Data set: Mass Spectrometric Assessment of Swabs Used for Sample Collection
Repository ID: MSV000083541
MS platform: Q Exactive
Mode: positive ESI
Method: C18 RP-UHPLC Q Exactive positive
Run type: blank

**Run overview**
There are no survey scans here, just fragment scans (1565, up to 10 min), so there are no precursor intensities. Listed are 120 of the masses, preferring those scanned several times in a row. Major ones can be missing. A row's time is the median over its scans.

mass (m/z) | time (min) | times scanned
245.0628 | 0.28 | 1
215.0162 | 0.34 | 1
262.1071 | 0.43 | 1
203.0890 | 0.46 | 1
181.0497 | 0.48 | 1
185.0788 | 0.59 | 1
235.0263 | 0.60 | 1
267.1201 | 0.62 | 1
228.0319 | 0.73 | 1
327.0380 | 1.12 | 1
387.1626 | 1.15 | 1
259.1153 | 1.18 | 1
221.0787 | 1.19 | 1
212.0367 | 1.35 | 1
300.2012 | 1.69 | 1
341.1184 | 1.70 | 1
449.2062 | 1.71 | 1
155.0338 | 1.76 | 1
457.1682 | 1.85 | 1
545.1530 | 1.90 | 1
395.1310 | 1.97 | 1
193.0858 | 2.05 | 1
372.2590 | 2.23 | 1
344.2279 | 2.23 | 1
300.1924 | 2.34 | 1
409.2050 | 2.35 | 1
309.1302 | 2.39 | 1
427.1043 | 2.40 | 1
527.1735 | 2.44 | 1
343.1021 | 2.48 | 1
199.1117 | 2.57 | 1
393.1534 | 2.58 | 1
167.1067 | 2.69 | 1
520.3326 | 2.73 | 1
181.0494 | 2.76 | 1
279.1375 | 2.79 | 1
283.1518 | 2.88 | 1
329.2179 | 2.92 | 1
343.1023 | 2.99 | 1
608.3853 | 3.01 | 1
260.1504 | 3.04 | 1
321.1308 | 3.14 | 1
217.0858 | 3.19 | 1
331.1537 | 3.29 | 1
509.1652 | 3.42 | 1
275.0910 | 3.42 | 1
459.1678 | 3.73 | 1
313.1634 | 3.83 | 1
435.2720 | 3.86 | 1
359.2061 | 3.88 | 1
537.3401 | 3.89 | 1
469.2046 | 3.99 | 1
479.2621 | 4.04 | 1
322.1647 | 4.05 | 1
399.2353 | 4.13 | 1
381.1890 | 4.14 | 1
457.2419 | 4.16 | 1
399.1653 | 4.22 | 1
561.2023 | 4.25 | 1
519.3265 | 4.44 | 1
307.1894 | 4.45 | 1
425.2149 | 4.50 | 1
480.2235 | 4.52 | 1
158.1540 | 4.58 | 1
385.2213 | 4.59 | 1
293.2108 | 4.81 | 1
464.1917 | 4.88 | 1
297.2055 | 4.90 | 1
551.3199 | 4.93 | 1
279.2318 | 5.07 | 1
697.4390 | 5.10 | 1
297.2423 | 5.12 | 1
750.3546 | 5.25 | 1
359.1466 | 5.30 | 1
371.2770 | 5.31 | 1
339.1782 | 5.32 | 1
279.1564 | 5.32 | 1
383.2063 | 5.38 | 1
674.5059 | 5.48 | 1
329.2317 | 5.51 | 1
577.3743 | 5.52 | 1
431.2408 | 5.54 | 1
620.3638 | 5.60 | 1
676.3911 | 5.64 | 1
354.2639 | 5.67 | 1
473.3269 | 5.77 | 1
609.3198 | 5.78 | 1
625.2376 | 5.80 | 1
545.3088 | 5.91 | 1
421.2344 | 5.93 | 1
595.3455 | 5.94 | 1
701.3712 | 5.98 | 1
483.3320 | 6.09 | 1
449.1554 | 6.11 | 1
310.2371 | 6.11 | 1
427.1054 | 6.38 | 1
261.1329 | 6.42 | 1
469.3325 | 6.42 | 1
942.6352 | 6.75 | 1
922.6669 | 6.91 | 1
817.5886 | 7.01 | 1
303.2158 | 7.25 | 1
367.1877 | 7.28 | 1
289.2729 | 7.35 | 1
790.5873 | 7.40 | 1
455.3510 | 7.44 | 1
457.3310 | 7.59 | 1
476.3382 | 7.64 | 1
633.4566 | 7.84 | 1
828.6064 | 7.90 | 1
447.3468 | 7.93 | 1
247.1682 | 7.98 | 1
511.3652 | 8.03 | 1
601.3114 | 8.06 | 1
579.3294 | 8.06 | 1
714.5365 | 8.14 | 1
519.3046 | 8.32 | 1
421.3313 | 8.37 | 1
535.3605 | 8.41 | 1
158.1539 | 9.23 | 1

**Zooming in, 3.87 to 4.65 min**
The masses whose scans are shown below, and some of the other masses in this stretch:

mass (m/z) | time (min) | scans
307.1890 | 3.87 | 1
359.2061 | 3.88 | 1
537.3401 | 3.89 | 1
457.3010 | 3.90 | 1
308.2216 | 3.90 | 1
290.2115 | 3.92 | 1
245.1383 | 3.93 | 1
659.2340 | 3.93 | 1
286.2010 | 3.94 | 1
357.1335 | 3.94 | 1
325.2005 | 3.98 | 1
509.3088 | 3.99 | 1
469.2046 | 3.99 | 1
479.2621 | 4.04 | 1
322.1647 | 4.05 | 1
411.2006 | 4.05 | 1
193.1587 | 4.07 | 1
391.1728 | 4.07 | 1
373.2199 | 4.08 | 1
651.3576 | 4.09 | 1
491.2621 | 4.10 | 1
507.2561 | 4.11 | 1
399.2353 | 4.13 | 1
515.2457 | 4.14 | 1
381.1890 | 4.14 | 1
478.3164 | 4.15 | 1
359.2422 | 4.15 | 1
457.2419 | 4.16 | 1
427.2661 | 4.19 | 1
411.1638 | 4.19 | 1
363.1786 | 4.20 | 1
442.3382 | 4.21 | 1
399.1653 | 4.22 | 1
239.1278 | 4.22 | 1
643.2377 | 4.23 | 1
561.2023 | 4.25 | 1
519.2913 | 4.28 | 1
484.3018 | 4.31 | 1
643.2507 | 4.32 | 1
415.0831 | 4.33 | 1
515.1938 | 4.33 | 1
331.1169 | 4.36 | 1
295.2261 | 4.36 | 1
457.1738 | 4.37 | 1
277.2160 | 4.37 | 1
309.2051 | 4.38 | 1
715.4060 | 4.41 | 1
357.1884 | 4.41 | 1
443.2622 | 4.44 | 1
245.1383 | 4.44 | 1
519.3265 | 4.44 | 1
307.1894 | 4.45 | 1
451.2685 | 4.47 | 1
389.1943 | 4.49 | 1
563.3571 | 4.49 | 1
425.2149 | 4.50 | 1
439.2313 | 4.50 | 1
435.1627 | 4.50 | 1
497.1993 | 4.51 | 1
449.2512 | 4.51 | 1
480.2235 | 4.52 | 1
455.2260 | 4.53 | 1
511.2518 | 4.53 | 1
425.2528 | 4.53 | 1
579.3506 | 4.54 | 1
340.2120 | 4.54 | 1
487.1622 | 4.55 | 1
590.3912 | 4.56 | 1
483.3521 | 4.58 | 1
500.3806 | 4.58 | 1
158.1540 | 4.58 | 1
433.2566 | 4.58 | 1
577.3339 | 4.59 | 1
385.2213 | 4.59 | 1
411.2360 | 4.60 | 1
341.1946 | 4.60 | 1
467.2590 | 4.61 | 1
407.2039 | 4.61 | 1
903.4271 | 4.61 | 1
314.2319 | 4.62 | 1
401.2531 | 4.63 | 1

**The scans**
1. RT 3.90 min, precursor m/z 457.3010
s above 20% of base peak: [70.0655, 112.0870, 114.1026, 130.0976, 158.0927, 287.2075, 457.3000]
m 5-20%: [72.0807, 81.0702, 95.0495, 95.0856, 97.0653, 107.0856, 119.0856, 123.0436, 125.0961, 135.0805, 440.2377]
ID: Candidate ion formulas, none certain: C22H41N4O6+ 0.14. By mass alone: 158.0927 C6H12N3O2+, 135.0805 C9H11O+, 130.0976 C5H12N3O+, 125.0961 C8H13O+, 119.0856 C9H11+, 114.1026 C5H12N3+, 112.0870 C5H10N3+, 107.0856 C8H11+, 97.0653 C6H9O+, 95.0856 C7H11+, 95.0495 C6H7O+, 81.0702 C6H9+, 72.0807 C4H10N+, 70.0655 C4H8N+.

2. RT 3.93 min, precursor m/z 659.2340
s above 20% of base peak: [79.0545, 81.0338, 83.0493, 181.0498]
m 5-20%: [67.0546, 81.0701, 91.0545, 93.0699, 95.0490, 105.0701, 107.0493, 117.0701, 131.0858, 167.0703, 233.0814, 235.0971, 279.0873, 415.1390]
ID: Best ion formula, uncertain: C33H39O14+.
Peaks:
  415.1390 = C22H23O8+
  279.0873 = C14H15O6+
  235.0971 = C13H15O4+
  233.0814 = C13H13O4+
  181.0498 = C9H9O4+
  167.0703 = C9H11O3+
  131.0858 = C10H11+
  117.0701 = C9H9+
  107.0493 = C7H7O+
  105.0701 = C8H9+
  95.0490 = C6H7O+
  93.0699 = C7H9+
  91.0545 = C7H7+
  83.0493 = C5H7O+
  81.0701 = C6H9+
  81.0338 = C5H5O+
  79.0545 = C6H7+
  67.0546 = C5H7+

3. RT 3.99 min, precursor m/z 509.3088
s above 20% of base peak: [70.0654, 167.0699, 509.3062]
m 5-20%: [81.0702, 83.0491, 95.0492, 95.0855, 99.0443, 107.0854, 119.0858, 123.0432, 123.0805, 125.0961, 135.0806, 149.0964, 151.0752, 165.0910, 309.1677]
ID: By mass alone: 149.0964 C10H13O+, 135.0806 C9H11O+, 125.0961 C8H13O+, 123.0805 C8H11O+, 119.0858 C9H11+, 107.0854 C8H11+, 99.0443 C5H7O2+, 95.0855 C7H11+, 95.0492 C6H7O+, 83.0491 C5H7O+, 81.0702 C6H9+, 70.0654 C4H8N+.

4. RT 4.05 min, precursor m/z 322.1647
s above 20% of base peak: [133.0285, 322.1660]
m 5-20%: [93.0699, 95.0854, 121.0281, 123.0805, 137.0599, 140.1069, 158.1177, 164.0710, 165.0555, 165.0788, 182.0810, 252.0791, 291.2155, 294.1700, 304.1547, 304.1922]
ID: Likely formula C17H23NO5 ([M+H]+, ion C17H24NO5+).
Peaks:
  322.1660 = precursor
  304.1547 = C17H22NO4+ loss of H2O
  294.1700 = C16H24NO4+ loss of CO
  182.0810 = C9H12NO3+
  165.0788 = C9H11NO2+•
  165.0555 = C9H9O3+
  164.0710 = C9H10NO2+
  158.1177 = C8H16NO2+
  140.1069 = C8H14NO+
  137.0599 = C8H9O2+
  133.0285 = C8H5O2+
  123.0805 = C8H11O+
  121.0281 = C7H5O2+
  95.0854 = C7H11+
  93.0699 = C7H9+

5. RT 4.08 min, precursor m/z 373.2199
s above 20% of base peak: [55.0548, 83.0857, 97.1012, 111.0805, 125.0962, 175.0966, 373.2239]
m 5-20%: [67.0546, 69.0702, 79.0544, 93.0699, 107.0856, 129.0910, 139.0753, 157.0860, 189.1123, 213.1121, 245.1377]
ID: Best ion formula, uncertain: C19H33O7+.
Peaks:
  373.2239 = precursor
  245.1377 = C12H21O5+
  213.1121 = C11H17O4+
  189.1123 = C9H17O4+
  175.0966 = C8H15O4+
  157.0860 = C8H13O3+
  139.0753 = C8H11O2+
  129.0910 = C7H13O2+
  125.0962 = C8H13O+
  111.0805 = C7H11O+
  107.0856 = C8H11+
  97.1012 = C7H13+
  93.0699 = C7H9+
  83.0857 = C6H11+
  79.0544 = C6H7+
  69.0702 = C5H9+
  67.0546 = C5H7+
  55.0548 = C4H7+

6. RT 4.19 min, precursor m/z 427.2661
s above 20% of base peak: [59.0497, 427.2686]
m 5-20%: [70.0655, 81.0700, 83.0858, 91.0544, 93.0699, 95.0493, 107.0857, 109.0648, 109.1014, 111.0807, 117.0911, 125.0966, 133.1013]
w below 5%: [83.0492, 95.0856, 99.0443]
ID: By mass alone: 133.1013 C10H13+, 125.0966 C8H13O+, 117.0911 C6H13O2+, 111.0807 C7H11O+, 109.1014 C8H13+, 109.0648 C7H9O+, 107.0857 C8H11+, 99.0443 C5H7O2+, 95.0856 C7H11+, 95.0493 C6H7O+, 93.0699 C7H9+, 91.0544 C7H7+, 83.0858 C6H11+, 83.0492 C5H7O+, 81.0700 C6H9+, 70.0655 C4H8N+, 59.0497 C3H7O+.

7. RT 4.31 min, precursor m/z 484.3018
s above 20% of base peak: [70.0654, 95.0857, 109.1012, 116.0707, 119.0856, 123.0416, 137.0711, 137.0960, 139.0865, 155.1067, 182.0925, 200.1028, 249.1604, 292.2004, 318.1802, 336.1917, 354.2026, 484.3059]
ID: Candidate ion formulas, none certain: C24H42N3O7+ 0.74. If right, neutral C24H41N3O7, [M+H]+. Assuming C24H42N3O7+: fragments: 354.2026 C17H28N3O5+, 336.1917 C17H26N3O4+, 249.1604 C14H21N2O2+, 200.1028 C8H14N3O3+, 182.0925 C8H12N3O2+, 155.1067 C9H15O2+, 139.0865 C7H11N2O+, 137.0960 C9H13O+, 137.0711 C7H9N2O+, 119.0856 C9H11+, 116.0707 C5H10NO2+, 109.1012 C8H13+, 95.0857 C7H11+, 70.0654 C4H8N+.

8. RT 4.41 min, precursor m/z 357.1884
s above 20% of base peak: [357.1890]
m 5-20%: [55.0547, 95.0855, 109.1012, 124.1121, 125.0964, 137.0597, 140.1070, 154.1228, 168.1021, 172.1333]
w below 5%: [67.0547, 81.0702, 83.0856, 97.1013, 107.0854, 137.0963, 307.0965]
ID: By mass alone: 172.1333 C9H18NO2+, 154.1228 C9H16NO+, 140.1070 C8H14NO+, 137.0963 C9H13O+, 125.0964 C8H13O+, 124.1121 C8H14N+, 109.1012 C8H13+, 107.0854 C8H11+, 97.1013 C7H13+, 95.0855 C7H11+, 83.0856 C6H11+, 81.0702 C6H9+, 67.0547 C5H7+, 55.0547 C4H7+.

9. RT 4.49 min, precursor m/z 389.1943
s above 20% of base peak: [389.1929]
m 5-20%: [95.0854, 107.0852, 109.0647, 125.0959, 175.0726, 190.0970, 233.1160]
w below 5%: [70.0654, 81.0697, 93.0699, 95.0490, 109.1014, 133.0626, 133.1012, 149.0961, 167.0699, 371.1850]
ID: Precursor loses H2O to 371.1850. By mass alone: 149.0961 C10H13O+, 133.1012 C10H13+, 109.1014 C8H13+, 109.0647 C7H9O+, 107.0852 C8H11+, 95.0854 C7H11+, 95.0490 C6H7O+, 93.0699 C7H9+, 81.0697 C6H9+, 70.0654 C4H8N+.

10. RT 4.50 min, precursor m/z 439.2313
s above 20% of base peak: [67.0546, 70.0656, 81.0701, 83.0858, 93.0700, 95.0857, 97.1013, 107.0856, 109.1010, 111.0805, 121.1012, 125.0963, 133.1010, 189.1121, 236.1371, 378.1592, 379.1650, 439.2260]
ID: By mass alone: 133.1010 C10H13+, 125.0963 C8H13O+, 121.1012 C9H13+, 111.0805 C7H11O+, 109.1010 C8H13+, 107.0856 C8H11+, 97.1013 C7H13+, 95.0857 C7H11+, 93.0700 C7H9+, 83.0858 C6H11+, 81.0701 C6H9+, 70.0656 C4H8N+, 67.0546 C5H7+.

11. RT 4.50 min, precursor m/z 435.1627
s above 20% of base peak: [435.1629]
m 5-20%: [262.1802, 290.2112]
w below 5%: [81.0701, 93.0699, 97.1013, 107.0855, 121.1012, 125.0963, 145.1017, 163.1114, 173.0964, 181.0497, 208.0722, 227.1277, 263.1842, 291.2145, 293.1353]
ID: Best ion formula, uncertain: C20H28NaO9+. A better scan would help confirm this.

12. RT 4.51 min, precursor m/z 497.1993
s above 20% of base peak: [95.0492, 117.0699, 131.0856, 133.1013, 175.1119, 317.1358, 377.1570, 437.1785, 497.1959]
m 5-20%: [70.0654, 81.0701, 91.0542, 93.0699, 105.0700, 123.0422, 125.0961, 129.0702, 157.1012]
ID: Precursor loses C2H4O2 to 437.1785, C6H12O6 to 317.1358. By mass alone: 157.1012 C12H13+, 133.1013 C10H13+, 131.0856 C10H11+, 129.0702 C10H9+, 125.0961 C8H13O+, 117.0699 C9H9+, 105.0700 C8H9+, 95.0492 C6H7O+, 93.0699 C7H9+, 91.0542 C7H7+, 81.0701 C6H9+, 70.0654 C4H8N+.

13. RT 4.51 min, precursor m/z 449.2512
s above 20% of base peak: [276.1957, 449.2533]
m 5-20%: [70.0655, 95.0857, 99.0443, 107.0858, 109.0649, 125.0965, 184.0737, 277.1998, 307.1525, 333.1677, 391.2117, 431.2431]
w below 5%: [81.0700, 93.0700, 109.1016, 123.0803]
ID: By mass alone: 125.0965 C8H13O+, 109.1016 C8H13+, 109.0649 C7H9O+, 107.0858 C8H11+, 99.0443 C5H7O2+, 95.0857 C7H11+, 93.0700 C7H9+, 81.0700 C6H9+, 70.0655 C4H8N+.

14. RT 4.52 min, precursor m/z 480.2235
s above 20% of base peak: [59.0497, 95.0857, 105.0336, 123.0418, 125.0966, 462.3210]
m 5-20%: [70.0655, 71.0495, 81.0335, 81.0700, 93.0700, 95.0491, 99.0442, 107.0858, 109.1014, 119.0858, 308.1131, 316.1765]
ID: By mass alone: 125.0966 C8H13O+, 119.0858 C9H11+, 109.1014 C8H13+, 107.0858 C8H11+, 99.0442 C5H7O2+, 95.0857 C7H11+, 95.0491 C6H7O+, 93.0700 C7H9+, 81.0700 C6H9+, 81.0335 C5H5O+, 71.0495 C4H7O+, 70.0655 C4H8N+, 59.0497 C3H7O+.

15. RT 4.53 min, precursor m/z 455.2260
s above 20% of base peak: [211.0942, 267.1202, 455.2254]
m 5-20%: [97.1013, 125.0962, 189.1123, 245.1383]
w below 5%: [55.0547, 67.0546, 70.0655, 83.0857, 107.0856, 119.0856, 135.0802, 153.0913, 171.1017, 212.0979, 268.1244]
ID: Best ion formula, uncertain: C21H36NaO9+.
Peaks:
  455.2254 = precursor
  267.1202 = C12H20NaO5+
  245.1383 = C12H21O5+
  211.0942 = C9H16NaO4+
  189.1123 = C9H17O4+
  171.1017 = C9H15O3+
  125.0962 = C8H13O+
  107.0856 = C8H11+
  97.1013 = C7H13+
  83.0857 = C6H11+
  55.0547 = C4H7+

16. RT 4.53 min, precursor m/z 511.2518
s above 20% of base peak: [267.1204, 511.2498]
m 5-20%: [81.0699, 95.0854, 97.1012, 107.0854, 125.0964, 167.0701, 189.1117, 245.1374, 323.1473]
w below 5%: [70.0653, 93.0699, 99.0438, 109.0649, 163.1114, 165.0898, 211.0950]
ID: Best ion formula, uncertain: C24H40NaO10+.
Peaks:
  511.2498 = precursor
  323.1473 = C15H24NaO6+
  267.1204 = C12H20NaO5+
  211.0950 = C9H16NaO4+
  189.1117 = C9H17O4+
  167.0701 = C9H11O3+
  163.1114 = C11H15O+
  125.0964 = C8H13O+
  109.0649 = C7H9O+
  107.0854 = C8H11+
  99.0438 = C5H7O2+
  97.1012 = C7H13+
  95.0854 = C7H11+
  93.0699 = C7H9+
  81.0699 = C6H9+

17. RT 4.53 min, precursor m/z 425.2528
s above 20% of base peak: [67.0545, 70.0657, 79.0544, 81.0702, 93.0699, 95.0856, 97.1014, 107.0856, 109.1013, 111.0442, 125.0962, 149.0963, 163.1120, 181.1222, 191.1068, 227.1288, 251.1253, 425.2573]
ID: By mass alone: 163.1120 C11H15O+, 149.0963 C10H13O+, 125.0962 C8H13O+, 111.0442 C6H7O2+, 109.1013 C8H13+, 107.0856 C8H11+, 97.1014 C7H13+, 95.0856 C7H11+, 93.0699 C7H9+, 81.0702 C6H9+, 79.0544 C6H7+, 70.0657 C4H8N+, 67.0545 C5H7+.

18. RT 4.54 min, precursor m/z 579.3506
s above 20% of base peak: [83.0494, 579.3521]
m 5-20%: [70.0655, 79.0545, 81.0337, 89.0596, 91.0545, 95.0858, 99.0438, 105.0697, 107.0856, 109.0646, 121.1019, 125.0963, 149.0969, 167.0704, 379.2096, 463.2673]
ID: By mass alone: 125.0963 C8H13O+, 121.1019 C9H13+, 109.0646 C7H9O+, 107.0856 C8H11+, 105.0697 C8H9+, 95.0858 C7H11+, 91.0545 C7H7+, 89.0596 C4H9O2+, 83.0494 C5H7O+, 81.0337 C5H5O+, 79.0545 C6H7+, 70.0655 C4H8N+.

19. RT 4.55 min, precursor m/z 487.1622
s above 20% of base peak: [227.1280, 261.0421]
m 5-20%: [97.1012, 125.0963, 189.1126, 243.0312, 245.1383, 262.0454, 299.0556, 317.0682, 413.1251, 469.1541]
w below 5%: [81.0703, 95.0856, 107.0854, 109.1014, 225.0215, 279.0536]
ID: Candidate ion formulas, none certain: C24H28N2O7P+ 0.10. By mass alone: 125.0963 C8H13O+, 97.1012 C7H13+.

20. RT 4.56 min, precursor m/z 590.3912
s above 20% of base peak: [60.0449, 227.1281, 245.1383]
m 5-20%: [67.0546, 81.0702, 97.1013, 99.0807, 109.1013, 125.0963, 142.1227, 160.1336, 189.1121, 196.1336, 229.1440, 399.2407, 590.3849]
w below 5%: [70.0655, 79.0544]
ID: Candidate ion formulas, none certain: C30H56NO10+ 0.12. By mass alone: 160.1336 C8H18NO2+, 142.1227 C8H16NO+, 125.0963 C8H13O+, 109.1013 C8H13+, 99.0807 C6H11O+, 97.1013 C7H13+, 81.0702 C6H9+, 67.0546 C5H7+, 60.0449 C2H6NO+.

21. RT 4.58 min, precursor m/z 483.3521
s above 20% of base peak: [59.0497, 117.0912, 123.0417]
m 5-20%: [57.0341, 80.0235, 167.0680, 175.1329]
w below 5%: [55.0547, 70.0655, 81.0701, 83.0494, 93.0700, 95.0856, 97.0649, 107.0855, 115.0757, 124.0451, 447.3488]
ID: [M+H]+ of C24H50O9, probably PPG (8), CC(O)COC(C)COC(C)COC(C)COC(C)COC(C)COC(C)COC(C)CO. Likely class: Organooxygen compounds.
Peaks:
  175.1329 = C9H19O3+
  117.0912 = C6H13O2+
  115.0757 = C6H11O2+
  93.0700 = C7H9+
  59.0497 = C3H7O+
  57.0341 = C3H5O+
Candidates for C24H50O9 [M+H]+, with the chance of each:
  83% PPG (8), CC(O)COC(C)COC(C)COC(C)COC(C)COC(C)COC(C)COC(C)CO
  17% not listed

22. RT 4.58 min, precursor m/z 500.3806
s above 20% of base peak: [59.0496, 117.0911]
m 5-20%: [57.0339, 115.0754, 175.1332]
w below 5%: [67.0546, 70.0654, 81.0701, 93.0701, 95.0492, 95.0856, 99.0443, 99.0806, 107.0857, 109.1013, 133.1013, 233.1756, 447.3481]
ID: Appears at about the same time as scan 21, and together they fit one molecule, C24H50O9, as [M+H]+ there and [M+NH4]+ here. [M+NH4]+ of C24H50O9; best candidate, uncertain: PPG (8), CC(O)COC(C)COC(C)COC(C)COC(C)COC(C)COC(C)COC(C)CO.
Peaks:
  233.1756 = C12H25O4+
  175.1332 = C9H19O3+
  117.0911 = C6H13O2+
  115.0754 = C6H11O2+
  109.1013 = C8H13+
  81.0701 = C6H9+
  59.0496 = C3H7O+
  57.0339 = C3H5O+
Candidates for C24H50O9 [M+NH4]+, with the chance of each:
  58% PPG (8), CC(O)COC(C)COC(C)COC(C)COC(C)COC(C)COC(C)COC(C)CO
  8% CC(O)COC(C)COC(C)COC(C)COCC(C)OCC(C)OCC(C)OCC(C)O
  34% not listed

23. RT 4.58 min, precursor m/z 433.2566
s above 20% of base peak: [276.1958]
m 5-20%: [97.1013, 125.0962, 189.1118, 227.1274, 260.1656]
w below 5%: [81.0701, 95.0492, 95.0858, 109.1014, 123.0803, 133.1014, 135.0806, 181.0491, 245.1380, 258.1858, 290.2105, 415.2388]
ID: By mass alone: 125.0962 C8H13O+, 97.1013 C7H13+.

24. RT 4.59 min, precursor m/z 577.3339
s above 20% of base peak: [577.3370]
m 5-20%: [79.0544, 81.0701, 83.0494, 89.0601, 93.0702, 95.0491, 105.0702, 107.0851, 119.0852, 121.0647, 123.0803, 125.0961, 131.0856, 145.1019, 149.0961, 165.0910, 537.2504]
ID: By mass alone: 149.0961 C10H13O+, 145.1019 C11H13+, 131.0856 C10H11+, 125.0961 C8H13O+, 123.0803 C8H11O+, 121.0647 C8H9O+, 119.0852 C9H11+, 107.0851 C8H11+, 105.0702 C8H9+, 95.0491 C6H7O+, 93.0702 C7H9+, 89.0601 C4H9O2+, 83.0494 C5H7O+, 81.0701 C6H9+, 79.0544 C6H7+.

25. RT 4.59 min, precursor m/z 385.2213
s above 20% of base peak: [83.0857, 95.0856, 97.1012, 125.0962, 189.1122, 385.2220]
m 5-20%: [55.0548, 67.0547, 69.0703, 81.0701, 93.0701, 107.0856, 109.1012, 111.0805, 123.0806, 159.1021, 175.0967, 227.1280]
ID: Best ion formula, uncertain: C20H33O7+. A better scan would help confirm this.
Peaks:
  385.2220 = precursor
  227.1280 = C12H19O4+
  189.1122 = C9H17O4+
  175.0967 = C8H15O4+
  159.1021 = C8H15O3+
  125.0962 = C8H13O+
  123.0806 = C8H11O+
  111.0805 = C7H11O+
  109.1012 = C8H13+
  107.0856 = C8H11+
  97.1012 = C7H13+
  95.0856 = C7H11+
  93.0701 = C7H9+
  83.0857 = C6H11+
  81.0701 = C6H9+
  69.0703 = C5H9+
  67.0547 = C5H7+
  55.0548 = C4H7+

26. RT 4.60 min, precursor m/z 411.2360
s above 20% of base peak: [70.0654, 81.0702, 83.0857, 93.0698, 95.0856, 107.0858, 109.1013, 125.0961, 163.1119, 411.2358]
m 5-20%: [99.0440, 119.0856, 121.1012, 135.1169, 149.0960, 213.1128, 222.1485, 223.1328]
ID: By mass alone: 163.1119 C11H15O+, 149.0960 C10H13O+, 135.1169 C10H15+, 125.0961 C8H13O+, 121.1012 C9H13+, 119.0856 C9H11+, 109.1013 C8H13+, 107.0858 C8H11+, 99.0440 C5H7O2+, 95.0856 C7H11+, 93.0698 C7H9+, 83.0857 C6H11+, 81.0702 C6H9+, 70.0654 C4H8N+.

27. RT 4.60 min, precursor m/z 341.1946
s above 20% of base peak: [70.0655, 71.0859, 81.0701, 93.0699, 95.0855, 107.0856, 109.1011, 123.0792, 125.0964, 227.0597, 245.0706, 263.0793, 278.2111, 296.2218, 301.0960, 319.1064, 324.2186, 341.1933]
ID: By mass alone: 125.0964 C8H13O+, 109.1011 C8H13+, 107.0856 C8H11+, 95.0855 C7H11+, 93.0699 C7H9+, 81.0701 C6H9+, 71.0859 C5H11+, 70.0655 C4H8N+.

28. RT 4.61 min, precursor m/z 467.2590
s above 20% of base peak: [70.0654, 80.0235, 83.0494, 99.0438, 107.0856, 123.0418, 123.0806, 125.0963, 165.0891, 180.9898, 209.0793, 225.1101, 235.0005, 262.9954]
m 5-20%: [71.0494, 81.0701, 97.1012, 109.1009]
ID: By mass alone: 125.0963 C8H13O+, 123.0806 C8H11O+, 109.1009 C8H13+, 107.0856 C8H11+, 97.1012 C7H13+, 83.0494 C5H7O+, 81.0701 C6H9+, 71.0494 C4H7O+, 70.0654 C4H8N+.

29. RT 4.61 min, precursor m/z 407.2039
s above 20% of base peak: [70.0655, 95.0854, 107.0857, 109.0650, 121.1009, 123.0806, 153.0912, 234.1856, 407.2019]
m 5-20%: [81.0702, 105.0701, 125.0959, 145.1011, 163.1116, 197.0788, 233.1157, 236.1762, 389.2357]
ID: By mass alone: 145.1011 C11H13+, 123.0806 C8H11O+, 121.1009 C9H13+, 109.0650 C7H9O+, 107.0857 C8H11+, 105.0701 C8H9+, 95.0854 C7H11+, 81.0702 C6H9+, 70.0655 C4H8N+.

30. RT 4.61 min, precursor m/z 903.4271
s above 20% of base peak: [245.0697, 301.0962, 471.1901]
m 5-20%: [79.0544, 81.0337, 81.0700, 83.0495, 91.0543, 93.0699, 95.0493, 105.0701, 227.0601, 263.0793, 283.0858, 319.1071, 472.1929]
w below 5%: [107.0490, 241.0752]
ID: By mass alone: 105.0701 C8H9+, 95.0493 C6H7O+, 93.0699 C7H9+, 91.0543 C7H7+, 83.0495 C5H7O+, 81.0700 C6H9+, 81.0337 C5H5O+, 79.0544 C6H7+.

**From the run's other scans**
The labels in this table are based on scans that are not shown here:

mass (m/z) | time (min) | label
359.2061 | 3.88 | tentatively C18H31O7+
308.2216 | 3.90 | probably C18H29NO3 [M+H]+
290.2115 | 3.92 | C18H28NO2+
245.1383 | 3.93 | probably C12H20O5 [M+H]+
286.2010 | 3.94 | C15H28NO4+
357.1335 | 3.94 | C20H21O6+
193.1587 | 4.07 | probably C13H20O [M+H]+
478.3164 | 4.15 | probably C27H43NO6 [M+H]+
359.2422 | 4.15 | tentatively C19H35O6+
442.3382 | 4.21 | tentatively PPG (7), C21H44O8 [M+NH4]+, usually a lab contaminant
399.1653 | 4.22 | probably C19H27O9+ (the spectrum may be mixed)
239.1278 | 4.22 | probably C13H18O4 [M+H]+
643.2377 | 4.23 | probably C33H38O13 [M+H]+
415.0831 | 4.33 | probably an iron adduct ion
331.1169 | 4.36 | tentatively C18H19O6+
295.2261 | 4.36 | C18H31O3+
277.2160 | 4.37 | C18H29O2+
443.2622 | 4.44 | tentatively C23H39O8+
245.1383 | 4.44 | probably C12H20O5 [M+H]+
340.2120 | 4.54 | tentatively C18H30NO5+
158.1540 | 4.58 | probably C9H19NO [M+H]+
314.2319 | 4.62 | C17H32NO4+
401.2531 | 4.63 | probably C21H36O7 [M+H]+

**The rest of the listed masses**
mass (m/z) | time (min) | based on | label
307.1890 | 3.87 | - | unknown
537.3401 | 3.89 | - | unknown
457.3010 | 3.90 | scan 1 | unknown
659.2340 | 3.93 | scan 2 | tentatively C33H39O14+
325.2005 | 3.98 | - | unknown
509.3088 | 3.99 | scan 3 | unknown
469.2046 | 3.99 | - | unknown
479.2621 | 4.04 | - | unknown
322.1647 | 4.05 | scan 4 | probably C17H23NO5 [M+H]+
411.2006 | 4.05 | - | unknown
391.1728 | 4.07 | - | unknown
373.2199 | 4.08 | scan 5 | tentatively C19H33O7+
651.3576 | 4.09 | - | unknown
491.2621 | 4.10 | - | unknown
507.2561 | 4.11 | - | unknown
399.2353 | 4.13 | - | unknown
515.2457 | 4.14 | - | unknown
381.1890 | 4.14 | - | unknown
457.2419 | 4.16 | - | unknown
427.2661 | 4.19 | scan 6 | unknown
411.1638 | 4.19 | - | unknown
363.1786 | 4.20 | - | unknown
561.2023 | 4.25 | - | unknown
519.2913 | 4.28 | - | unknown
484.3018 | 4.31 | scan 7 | unknown
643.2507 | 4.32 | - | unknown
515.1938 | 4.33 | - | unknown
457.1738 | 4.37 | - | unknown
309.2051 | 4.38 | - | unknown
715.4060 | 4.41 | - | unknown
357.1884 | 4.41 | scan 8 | unknown
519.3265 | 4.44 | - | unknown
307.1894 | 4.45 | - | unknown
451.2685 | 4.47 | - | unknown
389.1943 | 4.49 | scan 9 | unknown
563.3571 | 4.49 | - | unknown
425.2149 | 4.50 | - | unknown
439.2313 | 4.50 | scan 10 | unknown
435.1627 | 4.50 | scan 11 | tentatively C20H28NaO9+
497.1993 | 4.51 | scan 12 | unknown
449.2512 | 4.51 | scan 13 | unknown
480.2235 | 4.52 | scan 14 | unknown
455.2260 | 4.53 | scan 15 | tentatively C21H36NaO9+
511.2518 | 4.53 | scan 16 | tentatively C24H40NaO10+
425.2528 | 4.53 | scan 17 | unknown
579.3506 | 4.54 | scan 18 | unknown
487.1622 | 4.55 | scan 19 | unknown
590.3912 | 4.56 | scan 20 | unknown
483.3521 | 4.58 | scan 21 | likely PPG (8), C24H50O9 [M+H]+, usually a lab contaminant
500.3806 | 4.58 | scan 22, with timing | probably [M+NH4]+ of the molecule that gives 483.3521 (likely PPG (8)), usually a lab contaminant
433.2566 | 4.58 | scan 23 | unknown
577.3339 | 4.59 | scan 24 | unknown
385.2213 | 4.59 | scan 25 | tentatively C20H33O7+
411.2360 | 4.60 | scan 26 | unknown
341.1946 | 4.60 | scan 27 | unknown
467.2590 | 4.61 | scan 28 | unknown
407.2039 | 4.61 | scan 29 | unknown
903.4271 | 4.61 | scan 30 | unknown

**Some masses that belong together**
- At 4.58 min, 2 masses probably come from one molecule, likely PPG (8) (C24H50O9), usually a lab contaminant: 483.3521 [M+H]+ and 500.3806 [M+NH4]+.